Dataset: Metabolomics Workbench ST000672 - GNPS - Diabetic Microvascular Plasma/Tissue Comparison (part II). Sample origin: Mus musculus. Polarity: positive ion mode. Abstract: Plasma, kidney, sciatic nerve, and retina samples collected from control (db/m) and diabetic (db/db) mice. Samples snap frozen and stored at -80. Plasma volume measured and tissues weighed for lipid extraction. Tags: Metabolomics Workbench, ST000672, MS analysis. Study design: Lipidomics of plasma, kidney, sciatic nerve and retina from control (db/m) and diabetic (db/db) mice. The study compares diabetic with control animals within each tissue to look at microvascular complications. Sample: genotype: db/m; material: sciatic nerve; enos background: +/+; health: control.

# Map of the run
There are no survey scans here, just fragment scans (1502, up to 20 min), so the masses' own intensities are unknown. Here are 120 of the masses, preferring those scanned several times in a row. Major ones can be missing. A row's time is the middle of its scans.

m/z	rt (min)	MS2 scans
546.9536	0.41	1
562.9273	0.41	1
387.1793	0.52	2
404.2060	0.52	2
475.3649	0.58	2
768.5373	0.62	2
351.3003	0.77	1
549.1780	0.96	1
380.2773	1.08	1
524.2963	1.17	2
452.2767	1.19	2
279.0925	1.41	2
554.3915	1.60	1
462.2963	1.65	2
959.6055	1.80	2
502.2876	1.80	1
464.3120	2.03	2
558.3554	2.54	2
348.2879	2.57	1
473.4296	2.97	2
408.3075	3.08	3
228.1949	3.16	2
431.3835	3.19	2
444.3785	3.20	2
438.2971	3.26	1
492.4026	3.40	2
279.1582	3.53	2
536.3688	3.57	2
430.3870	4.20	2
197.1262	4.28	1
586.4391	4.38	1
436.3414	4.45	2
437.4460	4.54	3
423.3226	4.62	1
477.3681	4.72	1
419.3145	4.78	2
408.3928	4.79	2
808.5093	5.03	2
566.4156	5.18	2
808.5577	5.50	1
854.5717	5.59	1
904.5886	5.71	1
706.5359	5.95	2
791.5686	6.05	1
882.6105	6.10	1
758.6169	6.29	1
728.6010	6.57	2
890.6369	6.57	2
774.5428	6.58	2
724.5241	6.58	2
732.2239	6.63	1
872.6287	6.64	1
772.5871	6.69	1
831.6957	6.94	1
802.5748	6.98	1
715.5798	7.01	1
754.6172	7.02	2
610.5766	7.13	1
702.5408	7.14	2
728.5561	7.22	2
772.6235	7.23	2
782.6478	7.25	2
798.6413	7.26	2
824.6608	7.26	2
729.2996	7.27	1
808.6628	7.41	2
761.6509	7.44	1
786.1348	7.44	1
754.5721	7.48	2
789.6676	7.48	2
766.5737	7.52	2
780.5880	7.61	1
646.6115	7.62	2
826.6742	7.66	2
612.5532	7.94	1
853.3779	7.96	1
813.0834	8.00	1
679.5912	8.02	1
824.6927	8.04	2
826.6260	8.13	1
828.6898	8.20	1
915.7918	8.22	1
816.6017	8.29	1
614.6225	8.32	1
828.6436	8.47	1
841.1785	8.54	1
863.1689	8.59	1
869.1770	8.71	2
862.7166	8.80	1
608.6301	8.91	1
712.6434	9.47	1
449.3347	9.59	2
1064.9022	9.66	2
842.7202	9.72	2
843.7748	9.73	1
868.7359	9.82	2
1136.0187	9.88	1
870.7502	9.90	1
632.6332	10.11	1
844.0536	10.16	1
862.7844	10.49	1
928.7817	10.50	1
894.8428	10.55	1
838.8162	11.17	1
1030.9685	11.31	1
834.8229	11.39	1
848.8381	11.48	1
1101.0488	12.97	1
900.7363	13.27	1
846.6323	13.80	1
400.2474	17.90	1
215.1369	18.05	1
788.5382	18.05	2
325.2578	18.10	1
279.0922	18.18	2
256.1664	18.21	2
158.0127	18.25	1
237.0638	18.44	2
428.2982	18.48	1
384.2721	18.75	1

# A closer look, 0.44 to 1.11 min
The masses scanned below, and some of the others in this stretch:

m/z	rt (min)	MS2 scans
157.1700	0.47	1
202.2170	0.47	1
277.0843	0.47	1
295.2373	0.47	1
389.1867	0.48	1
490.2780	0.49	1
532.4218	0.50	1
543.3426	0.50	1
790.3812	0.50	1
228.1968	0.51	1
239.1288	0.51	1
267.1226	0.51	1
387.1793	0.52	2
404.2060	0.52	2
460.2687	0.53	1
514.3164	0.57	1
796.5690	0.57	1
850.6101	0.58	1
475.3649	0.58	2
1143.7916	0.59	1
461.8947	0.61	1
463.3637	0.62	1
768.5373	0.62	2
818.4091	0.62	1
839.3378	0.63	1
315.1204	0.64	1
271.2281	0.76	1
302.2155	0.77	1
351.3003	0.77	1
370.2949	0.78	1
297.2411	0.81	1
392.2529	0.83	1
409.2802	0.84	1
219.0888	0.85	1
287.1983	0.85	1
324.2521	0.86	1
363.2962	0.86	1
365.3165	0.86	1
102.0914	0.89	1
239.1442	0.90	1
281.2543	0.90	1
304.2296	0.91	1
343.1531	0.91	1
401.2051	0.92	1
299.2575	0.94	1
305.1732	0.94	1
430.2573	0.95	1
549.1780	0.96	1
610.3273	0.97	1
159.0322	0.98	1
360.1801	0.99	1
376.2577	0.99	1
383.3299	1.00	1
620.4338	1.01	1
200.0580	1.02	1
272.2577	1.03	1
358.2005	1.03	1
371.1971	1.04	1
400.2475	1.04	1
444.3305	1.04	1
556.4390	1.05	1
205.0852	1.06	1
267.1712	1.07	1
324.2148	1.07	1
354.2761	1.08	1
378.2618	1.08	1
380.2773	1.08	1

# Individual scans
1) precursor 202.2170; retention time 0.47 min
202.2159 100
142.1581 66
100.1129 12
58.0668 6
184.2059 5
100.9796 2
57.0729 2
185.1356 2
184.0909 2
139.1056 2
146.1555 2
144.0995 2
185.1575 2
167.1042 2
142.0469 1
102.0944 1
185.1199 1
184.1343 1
Best ion formula, uncertain: C12H28NO+. This spectrum alone may not be enough to confirm it.
Fragment ions: 100.1129 C6H14N+ loss of C6H14O | 142.1581 C9H20N+ loss of C3H8O | 184.2059 C12H26N+ loss of H2O | 202.2159 C12H28NO+ (precursor)

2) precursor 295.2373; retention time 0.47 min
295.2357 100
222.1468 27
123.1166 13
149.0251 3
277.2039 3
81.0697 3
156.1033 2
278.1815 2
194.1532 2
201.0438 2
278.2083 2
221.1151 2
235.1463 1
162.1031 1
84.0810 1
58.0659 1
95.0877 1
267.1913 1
Best ion formula, uncertain: C17H31N2O2+. This scan alone may not settle the call.

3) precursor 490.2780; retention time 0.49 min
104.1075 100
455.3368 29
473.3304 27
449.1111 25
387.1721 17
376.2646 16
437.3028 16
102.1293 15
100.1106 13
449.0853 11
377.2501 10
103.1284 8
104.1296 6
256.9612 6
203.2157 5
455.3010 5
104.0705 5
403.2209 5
Low-mass fragments fit 104.1075 C5H14NO+, 104.0705 C4H10NO2+. Formula: undetermined. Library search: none.

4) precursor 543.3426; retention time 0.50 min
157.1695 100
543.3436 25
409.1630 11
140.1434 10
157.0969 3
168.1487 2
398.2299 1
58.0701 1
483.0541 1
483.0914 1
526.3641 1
Low-mass fragments fit 157.1695 C9H21N2+, 140.1434 C9H18N+. Formula: undetermined. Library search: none.

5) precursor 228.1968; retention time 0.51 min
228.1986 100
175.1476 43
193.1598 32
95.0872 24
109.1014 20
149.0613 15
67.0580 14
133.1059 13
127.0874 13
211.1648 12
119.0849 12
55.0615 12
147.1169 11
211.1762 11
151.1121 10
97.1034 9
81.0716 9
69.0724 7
Mass differences fit H2O + NH3 to 193.1598. Low-mass fragments fit 109.1014 C8H13+. Formula: undetermined. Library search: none.

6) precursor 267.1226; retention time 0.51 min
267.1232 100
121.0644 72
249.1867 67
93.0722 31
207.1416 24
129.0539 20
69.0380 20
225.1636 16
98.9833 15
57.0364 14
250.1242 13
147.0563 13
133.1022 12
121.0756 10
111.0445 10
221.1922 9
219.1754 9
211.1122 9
Best ion formula, uncertain: C14H19O5+. This scan alone may not settle the call.

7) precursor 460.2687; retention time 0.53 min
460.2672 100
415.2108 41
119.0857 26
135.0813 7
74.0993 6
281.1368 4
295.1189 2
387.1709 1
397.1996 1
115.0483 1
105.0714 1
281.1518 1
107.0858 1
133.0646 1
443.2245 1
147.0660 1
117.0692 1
Best ion formula, uncertain: C26H38NO6+.
Fragment ions: 119.0857 C9H11+ | 135.0813 C9H11O+ | 281.1368 C15H21O5+ loss of C11H17NO | 295.1189 C15H19O6+ loss of C11H19N | 415.2108 C24H31O6+ loss of C2H7N | 460.2672 C26H38NO6+ (precursor)

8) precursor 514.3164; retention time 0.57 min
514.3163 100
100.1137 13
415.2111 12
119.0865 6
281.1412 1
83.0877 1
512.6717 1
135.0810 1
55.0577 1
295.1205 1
Low-mass fragments fit 135.0810 C9H11O+, 119.0865 C9H11+. Formula: undetermined. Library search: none.

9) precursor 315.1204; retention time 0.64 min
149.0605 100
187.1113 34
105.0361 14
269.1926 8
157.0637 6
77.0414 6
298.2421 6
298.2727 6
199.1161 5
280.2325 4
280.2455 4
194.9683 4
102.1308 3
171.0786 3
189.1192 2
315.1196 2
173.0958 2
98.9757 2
Ion C18H19O5+, likely [M+H]+ of C18H18O5; structure open. This scan alone may not settle the call.
Fragment ions: 149.0605 C9H9O2+ loss of C9H10O3 | 157.0637 C11H9O+ loss of C7H10O4 | 187.1113 C13H15O+ loss of C5H4O4 | 315.1196 C18H19O5+ (precursor)
Structure candidates for C18H18O5 [M+H]+, most likely first: Diethylene glycol dibenzoate, O=C(OCCOCCOC(=O)c1ccccc1)c1ccccc1 0.34 | none of these 0.66

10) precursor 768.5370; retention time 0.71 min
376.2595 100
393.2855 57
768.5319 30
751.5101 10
Best ion formula, uncertain: C42H70N7O6+. This ion alone may not settle the call.
Fragment ions: 376.2595 C21H34N3O3+ | 393.2855 C21H37N4O3+ | 751.5101 C42H67N6O6+ loss of NH3 | 768.5319 C42H70N7O6+ (precursor)

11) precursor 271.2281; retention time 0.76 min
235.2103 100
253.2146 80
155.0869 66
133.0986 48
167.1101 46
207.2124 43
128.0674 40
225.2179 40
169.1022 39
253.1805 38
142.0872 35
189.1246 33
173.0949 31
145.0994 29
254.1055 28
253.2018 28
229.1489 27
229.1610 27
Mass differences fit CH2O2 + H2O to 207.2124. Formula: undetermined. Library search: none.

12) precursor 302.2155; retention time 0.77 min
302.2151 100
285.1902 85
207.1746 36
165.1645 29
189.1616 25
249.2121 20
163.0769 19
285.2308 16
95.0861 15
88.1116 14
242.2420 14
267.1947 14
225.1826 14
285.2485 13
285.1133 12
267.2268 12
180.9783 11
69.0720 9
Best ion formula, uncertain: C16H32NO2S+. This scan alone may not settle the call.

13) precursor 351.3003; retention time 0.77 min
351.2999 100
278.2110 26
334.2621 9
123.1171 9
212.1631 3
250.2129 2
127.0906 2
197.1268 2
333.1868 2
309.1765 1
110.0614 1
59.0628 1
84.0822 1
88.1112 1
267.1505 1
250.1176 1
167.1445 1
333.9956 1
Best ion formula, uncertain: C21H39N2O2+. This scan alone may not settle the call.
Fragment ions: 123.1171 C9H15+ | 212.1631 C12H22NO2+ loss of C9H17N | 278.2110 C17H28NO2+ loss of C4H11N | 351.2999 C21H39N2O2+ (precursor)

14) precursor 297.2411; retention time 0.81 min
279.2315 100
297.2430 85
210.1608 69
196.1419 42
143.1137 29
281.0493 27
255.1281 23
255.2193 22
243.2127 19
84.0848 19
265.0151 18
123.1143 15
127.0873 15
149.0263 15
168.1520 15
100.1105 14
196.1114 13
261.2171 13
A weak lead: FA 18:2;O, C18H32O3, [M+H]+.

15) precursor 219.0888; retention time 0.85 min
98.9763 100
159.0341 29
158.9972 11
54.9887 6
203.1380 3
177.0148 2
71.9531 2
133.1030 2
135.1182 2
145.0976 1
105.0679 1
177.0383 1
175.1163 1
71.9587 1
Likely metal adduct ion.

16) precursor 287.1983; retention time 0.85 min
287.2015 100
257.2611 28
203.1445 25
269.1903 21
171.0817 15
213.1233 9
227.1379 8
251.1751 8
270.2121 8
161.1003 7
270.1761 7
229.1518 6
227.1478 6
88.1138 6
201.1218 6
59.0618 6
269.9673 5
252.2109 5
Best ion formula, uncertain: C19H27O2+. This scan alone may not settle the call.

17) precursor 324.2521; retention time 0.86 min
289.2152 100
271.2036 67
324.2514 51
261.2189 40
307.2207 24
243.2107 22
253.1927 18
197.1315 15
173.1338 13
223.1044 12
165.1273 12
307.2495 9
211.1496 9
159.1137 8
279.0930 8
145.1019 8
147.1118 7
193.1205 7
Composition C19H34NO3+; not identified further. This scan alone may not settle the call.

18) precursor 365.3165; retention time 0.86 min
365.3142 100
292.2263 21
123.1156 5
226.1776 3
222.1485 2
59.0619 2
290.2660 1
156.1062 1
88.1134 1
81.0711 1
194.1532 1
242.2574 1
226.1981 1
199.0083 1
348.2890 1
Tentative formulas, best first: C22H41N2O2+ 0.43. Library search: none.

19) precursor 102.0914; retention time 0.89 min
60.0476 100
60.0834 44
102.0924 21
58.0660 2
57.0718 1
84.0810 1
Best ion formula, uncertain: C5H12NO+.

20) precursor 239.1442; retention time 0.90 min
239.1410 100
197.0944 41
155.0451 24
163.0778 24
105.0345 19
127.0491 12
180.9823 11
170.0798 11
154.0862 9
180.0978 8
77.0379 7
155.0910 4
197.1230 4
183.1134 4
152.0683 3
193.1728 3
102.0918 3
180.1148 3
Low-mass fragments fit 102.0918 C5H12NO+, 77.0379 C6H5+. Formula: undetermined. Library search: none.

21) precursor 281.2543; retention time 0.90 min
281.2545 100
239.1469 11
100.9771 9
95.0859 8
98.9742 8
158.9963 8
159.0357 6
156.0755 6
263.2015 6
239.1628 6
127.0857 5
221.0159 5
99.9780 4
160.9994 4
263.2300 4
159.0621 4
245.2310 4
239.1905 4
Formula: undetermined. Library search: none.

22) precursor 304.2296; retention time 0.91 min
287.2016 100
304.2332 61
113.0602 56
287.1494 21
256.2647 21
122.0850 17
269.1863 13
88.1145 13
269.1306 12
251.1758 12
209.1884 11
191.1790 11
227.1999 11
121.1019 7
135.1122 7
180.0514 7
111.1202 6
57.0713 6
Best ion formula, uncertain: C16H34NO2S+.

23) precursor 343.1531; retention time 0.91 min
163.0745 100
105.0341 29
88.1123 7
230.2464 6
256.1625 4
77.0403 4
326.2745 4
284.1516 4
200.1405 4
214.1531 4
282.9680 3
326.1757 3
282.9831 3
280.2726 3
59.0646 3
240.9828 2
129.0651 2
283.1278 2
Tentatively Di(propylene glycol) dibenzoate, CC(COCC(C)OC(=O)c1ccccc1)OC(=O)c1ccccc1 (C20H22O5, [M+H]+). Likely class: Benzene and substituted derivatives.
Fragment ions: 105.0341 C7H5O+ | 163.0745 C10H11O2+ loss of C10H12O3
Structure candidates for C20H22O5 [M+H]+, most likely first: Di(propylene glycol) dibenzoate, CC(COCC(C)OC(=O)c1ccccc1)OC(=O)c1ccccc1 0.53 | 3-(3-benzoyloxypropoxy)propyl benzoate, O=C(OCCCOCCCOC(=O)c1ccccc1)c1ccccc1 0.08 | 2-(2-benzoyloxypropoxy)propyl benzoate, CC(COC(=O)c1ccccc1)OCC(C)OC(=O)c1ccccc1 0.08 | none of these 0.31

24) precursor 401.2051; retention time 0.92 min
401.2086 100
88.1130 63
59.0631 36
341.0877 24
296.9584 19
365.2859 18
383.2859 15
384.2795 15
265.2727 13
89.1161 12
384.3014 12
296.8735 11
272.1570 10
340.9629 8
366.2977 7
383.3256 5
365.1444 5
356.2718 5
Low-mass fragments fit 88.1130 C5H14N+. Formula: undetermined. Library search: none.

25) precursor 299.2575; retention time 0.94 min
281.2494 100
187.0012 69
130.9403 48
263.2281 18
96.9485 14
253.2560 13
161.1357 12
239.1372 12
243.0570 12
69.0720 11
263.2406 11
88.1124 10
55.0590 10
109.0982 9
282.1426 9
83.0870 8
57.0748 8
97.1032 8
Composition C18H35O3+; not identified further. This scan alone may not settle the call.

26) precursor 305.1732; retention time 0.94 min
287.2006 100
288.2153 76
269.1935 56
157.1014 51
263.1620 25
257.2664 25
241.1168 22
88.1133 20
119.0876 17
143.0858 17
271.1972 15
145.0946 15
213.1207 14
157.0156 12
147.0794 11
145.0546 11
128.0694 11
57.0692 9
Best ion formula, uncertain: C18H25O4+. This scan alone may not settle the call.

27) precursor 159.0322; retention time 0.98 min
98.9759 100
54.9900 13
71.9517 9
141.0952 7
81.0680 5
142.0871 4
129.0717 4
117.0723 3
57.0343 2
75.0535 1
Likely inorganic or metal-containing ion.

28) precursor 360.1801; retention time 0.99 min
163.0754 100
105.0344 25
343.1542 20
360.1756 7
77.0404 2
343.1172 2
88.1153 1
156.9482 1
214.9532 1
Elutes with scan 23, and the two masses fit one molecule, C20H22O5, as [M+H]+ there and [M+NH4]+ here. Tentatively Di(propylene glycol) dibenzoate, CC(COCC(C)OC(=O)c1ccccc1)OC(=O)c1ccccc1 or a related isomer (C20H22O5, [M+NH4]+).
Fragment ions: 105.0344 C7H5O+ | 163.0754 C10H11O2+ loss of C10H15NO3 | 343.1542 C20H23O5+ loss of NH3
Structure candidates for C20H22O5 [M+NH4]+, most likely first: Di(propylene glycol) dibenzoate, CC(COCC(C)OC(=O)c1ccccc1)OC(=O)c1ccccc1 0.40 | 3-(3-benzoyloxypropoxy)propyl benzoate, O=C(OCCCOCCCOC(=O)c1ccccc1)c1ccccc1 0.08 | 2-(2-benzoyloxypropoxy)propyl benzoate, CC(COC(=O)c1ccccc1)OCC(C)OC(=O)c1ccccc1 0.04 | 2-(1-benzoyloxypropan-2-yloxy)propyl benzoate, CC(COC(=O)c1ccccc1)OC(C)COC(=O)c1ccccc1 0.03 | none of these 0.45

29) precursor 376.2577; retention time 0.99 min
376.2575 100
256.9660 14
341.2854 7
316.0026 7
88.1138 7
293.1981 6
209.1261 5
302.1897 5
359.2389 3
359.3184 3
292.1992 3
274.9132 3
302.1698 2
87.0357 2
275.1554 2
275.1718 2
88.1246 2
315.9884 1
Best ion formula, uncertain: C21H34N3O3+. This spectrum alone may not be enough to confirm it.

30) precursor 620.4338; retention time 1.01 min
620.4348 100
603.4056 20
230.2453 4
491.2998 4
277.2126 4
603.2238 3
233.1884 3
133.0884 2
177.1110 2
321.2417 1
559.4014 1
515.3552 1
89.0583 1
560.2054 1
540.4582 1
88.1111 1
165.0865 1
Best ion formula, uncertain: C32H62NO10+. This scan alone may not settle the call.

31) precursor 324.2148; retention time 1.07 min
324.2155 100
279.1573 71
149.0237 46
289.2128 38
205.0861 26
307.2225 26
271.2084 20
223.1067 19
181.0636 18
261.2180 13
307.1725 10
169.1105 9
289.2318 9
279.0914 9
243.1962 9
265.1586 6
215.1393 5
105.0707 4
Composition C18H30NO4+; not identified further. This scan alone may not settle the call.

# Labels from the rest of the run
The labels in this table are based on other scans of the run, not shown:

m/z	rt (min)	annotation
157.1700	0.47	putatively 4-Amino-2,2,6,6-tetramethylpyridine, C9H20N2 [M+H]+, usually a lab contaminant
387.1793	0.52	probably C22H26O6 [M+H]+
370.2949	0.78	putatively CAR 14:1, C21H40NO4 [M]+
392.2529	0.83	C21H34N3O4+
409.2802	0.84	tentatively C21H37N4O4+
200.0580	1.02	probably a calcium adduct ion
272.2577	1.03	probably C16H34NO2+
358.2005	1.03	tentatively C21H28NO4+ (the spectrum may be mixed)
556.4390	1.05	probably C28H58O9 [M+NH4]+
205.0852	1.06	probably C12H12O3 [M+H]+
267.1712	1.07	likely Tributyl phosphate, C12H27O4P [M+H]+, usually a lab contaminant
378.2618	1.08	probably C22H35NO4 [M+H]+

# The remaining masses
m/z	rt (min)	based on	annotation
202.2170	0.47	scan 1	tentatively C12H28NO+
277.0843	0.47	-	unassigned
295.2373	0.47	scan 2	tentatively C17H31N2O2+
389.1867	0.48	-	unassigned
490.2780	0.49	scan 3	unassigned
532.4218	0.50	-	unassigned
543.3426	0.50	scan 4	unassigned
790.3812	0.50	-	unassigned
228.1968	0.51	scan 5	unassigned
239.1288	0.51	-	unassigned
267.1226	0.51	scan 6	tentatively C14H19O5+
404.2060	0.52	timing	probably [M+NH4]+ of the molecule that gives 387.1793 (C22H26O6)
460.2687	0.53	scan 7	tentatively C26H38NO6+
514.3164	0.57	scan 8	unassigned
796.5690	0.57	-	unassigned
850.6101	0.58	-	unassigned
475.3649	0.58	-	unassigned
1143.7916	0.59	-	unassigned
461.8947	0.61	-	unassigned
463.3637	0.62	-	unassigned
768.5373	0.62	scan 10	tentatively C42H70N7O6+
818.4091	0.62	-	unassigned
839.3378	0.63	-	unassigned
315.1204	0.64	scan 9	probably C18H18O5 [M+H]+
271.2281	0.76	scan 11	unassigned
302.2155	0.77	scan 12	tentatively C16H32NO2S+
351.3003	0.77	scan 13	tentatively C21H39N2O2+
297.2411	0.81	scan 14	tentatively FA 18:2;O, C18H32O3 [M+H]+
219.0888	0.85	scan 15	probably a metal adduct ion
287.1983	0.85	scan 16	tentatively C19H27O2+
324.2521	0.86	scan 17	probably C19H34NO3+
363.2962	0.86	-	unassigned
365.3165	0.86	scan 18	unassigned
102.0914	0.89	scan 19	tentatively C5H12NO+
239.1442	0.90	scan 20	unassigned
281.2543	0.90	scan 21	unassigned
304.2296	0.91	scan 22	tentatively C16H34NO2S+
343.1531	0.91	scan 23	tentatively Di(propylene glycol) dibenzoate, C20H22O5 [M+H]+, usually a lab contaminant
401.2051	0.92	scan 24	unassigned
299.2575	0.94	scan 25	probably C18H35O3+
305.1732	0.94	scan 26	tentatively C18H25O4+
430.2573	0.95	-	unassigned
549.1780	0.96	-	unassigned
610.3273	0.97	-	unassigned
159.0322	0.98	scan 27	probably an inorganic or metal-containing ion
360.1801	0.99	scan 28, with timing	probably [M+NH4]+ of the molecule that gives 343.1531 (tentatively Di(propylene glycol) dibenzoate), usually a lab contaminant
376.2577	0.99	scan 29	tentatively C21H34N3O3+
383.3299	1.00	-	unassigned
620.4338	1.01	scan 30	tentatively C32H62NO10+
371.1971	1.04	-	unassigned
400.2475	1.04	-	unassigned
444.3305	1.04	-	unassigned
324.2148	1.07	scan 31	probably C18H30NO4+
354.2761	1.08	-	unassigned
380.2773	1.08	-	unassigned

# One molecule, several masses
- At 0.52 min, 2 masses probably come from one molecule, C22H26O6: 387.1793 [M+H]+ and 404.2060 [M+NH4]+.
- At 0.91 min, 2 masses probably come from one molecule, tentatively Di(propylene glycol) dibenzoate (C20H22O5), usually a lab contaminant: 343.1531 [M+H]+ and 360.1801 [M+NH4]+.